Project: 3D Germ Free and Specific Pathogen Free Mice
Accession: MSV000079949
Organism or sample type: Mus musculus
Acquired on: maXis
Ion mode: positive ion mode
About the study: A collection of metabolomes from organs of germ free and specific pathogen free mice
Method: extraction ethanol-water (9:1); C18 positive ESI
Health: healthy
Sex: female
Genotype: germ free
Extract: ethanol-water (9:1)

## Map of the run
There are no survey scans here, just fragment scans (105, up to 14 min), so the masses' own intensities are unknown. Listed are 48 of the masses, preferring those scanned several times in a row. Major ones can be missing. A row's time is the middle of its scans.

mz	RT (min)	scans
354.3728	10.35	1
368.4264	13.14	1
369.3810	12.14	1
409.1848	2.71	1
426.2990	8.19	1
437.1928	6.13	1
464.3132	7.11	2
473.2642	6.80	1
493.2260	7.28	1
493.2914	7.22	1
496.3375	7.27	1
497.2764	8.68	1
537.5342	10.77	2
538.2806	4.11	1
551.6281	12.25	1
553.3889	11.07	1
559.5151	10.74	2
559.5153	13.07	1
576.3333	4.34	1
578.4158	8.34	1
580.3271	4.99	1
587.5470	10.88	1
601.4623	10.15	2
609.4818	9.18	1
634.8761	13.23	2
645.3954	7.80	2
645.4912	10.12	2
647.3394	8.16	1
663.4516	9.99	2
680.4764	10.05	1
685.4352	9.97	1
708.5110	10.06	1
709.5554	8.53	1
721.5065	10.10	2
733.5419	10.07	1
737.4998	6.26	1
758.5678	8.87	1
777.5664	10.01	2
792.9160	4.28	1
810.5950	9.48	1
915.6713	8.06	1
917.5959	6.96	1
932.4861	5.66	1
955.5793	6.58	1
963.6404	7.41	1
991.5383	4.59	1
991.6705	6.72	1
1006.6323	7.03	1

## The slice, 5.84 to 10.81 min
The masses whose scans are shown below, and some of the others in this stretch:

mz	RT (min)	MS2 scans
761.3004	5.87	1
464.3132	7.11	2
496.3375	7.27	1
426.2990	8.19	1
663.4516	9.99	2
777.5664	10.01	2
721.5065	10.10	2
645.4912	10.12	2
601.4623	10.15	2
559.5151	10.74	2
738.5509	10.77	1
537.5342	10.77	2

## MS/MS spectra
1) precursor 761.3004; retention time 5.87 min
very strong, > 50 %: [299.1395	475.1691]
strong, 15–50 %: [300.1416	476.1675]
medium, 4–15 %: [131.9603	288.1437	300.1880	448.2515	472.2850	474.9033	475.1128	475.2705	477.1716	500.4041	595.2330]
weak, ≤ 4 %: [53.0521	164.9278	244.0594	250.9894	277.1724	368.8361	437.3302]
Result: [M+H]+ of C39H44N4O12; a weak lead is Bilirubin glucuronide, C=CC1=C(C)C(=Cc2[nH]c(Cc3[nH]c(C=C4NC(=O)C(C)=C4C=C)c(C)c3CCC(=O)O)c(CCC(=O)OC3OC(C(=O)O)C(O)C(O)C3O)c2C)NC1=O or something close to it. (p = 0.52). Likely class: Tetrapyrroles and derivatives.
Annotated peaks: 288.1437: C13H22NO6+ | 299.1395: C17H19N2O3+ | 475.1128: C25H19N2O8+
Structure candidates for C39H44N4O12 [M+H]+, most likely first: Bilirubin glucuronide, C=CC1=C(C)C(=Cc2[nH]c(Cc3[nH]c(C=C4NC(=O)C(C)=C4C=C)c(C)c3CCC(=O)O)c(CCC(=O)OC3OC(C(=O)O)C(O)C(O)C3O)c2C)NC1=O: 23% | mono(glucosyluronic acid)bilirubin, C=CC1=C(C)C(=Cc2[nH]c(Cc3[nH]c(C=C4NC(=O)C(C)=C4C=C)c(C)c3CCC(=O)OC3OC(C(=O)O)C(O)C(O)C3O)c(CCC(=O)O)c2C)NC1=O: 21% | C=CC1=C(C)C(=Cc2[nH]c(Cc3[nH]c(C=C4NC(=O)C(C)=C4C=C)c(C)c3CCC(=O)O)c(CCC(=O)OC3C(O)C(O)OC(C(=O)O)C3O)c2C)NC1=O: 3% | C=CC1=C(C)C(=Cc2[nH]c(Cc3[nH]c(C=C4NC(=O)C(C)=C4C=C)c(C)c3CCC(=O)O)c(CCC(=O)OC3C(O)OC(C(=O)O)C(O)C3O)c2C)NC1=O: 3% | other: 50%

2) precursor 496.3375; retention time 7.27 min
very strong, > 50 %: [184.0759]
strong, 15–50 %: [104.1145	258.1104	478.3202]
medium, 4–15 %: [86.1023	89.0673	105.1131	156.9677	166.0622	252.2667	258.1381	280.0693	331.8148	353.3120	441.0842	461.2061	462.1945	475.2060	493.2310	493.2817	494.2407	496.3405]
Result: Best ion formula, uncertain: C24H51NO7P+.

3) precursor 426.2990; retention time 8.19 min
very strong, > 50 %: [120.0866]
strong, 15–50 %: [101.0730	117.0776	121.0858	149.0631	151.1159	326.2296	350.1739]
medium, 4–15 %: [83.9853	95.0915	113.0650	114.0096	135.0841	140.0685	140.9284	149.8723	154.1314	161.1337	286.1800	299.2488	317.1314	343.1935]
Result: Best ion formula, uncertain: C27H40NO3+. Some main peaks are unassigned, so the spectrum may be mixed.

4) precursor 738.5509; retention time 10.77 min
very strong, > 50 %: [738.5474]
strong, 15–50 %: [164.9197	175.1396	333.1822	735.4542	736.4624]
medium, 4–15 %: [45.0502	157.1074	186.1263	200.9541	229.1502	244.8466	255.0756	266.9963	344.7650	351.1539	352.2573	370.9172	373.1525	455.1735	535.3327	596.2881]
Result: Best ion formula, uncertain: C40H77NNaO9+. Another ion of the same compound would help confirm this.

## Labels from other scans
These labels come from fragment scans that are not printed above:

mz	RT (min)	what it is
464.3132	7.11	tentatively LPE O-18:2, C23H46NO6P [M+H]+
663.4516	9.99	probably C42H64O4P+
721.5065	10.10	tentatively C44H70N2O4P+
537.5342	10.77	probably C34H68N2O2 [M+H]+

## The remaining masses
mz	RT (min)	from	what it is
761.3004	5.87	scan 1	tentatively Bilirubin glucuronide or an isomer, C39H44N4O12 [M+H]+
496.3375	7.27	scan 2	tentatively C24H51NO7P+
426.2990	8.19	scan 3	tentatively C27H40NO3+ (the spectrum may be mixed)
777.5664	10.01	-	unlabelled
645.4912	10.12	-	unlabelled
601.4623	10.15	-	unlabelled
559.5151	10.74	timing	probably [M+Na]+ of the molecule that gives 537.5342 (C34H68N2O2)
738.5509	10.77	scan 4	tentatively C40H77NNaO9+

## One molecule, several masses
- At 10.77 min, 2 masses probably come from one molecule, C34H68N2O2: 537.5342 [M+H]+ and 559.5151 [M+Na]+.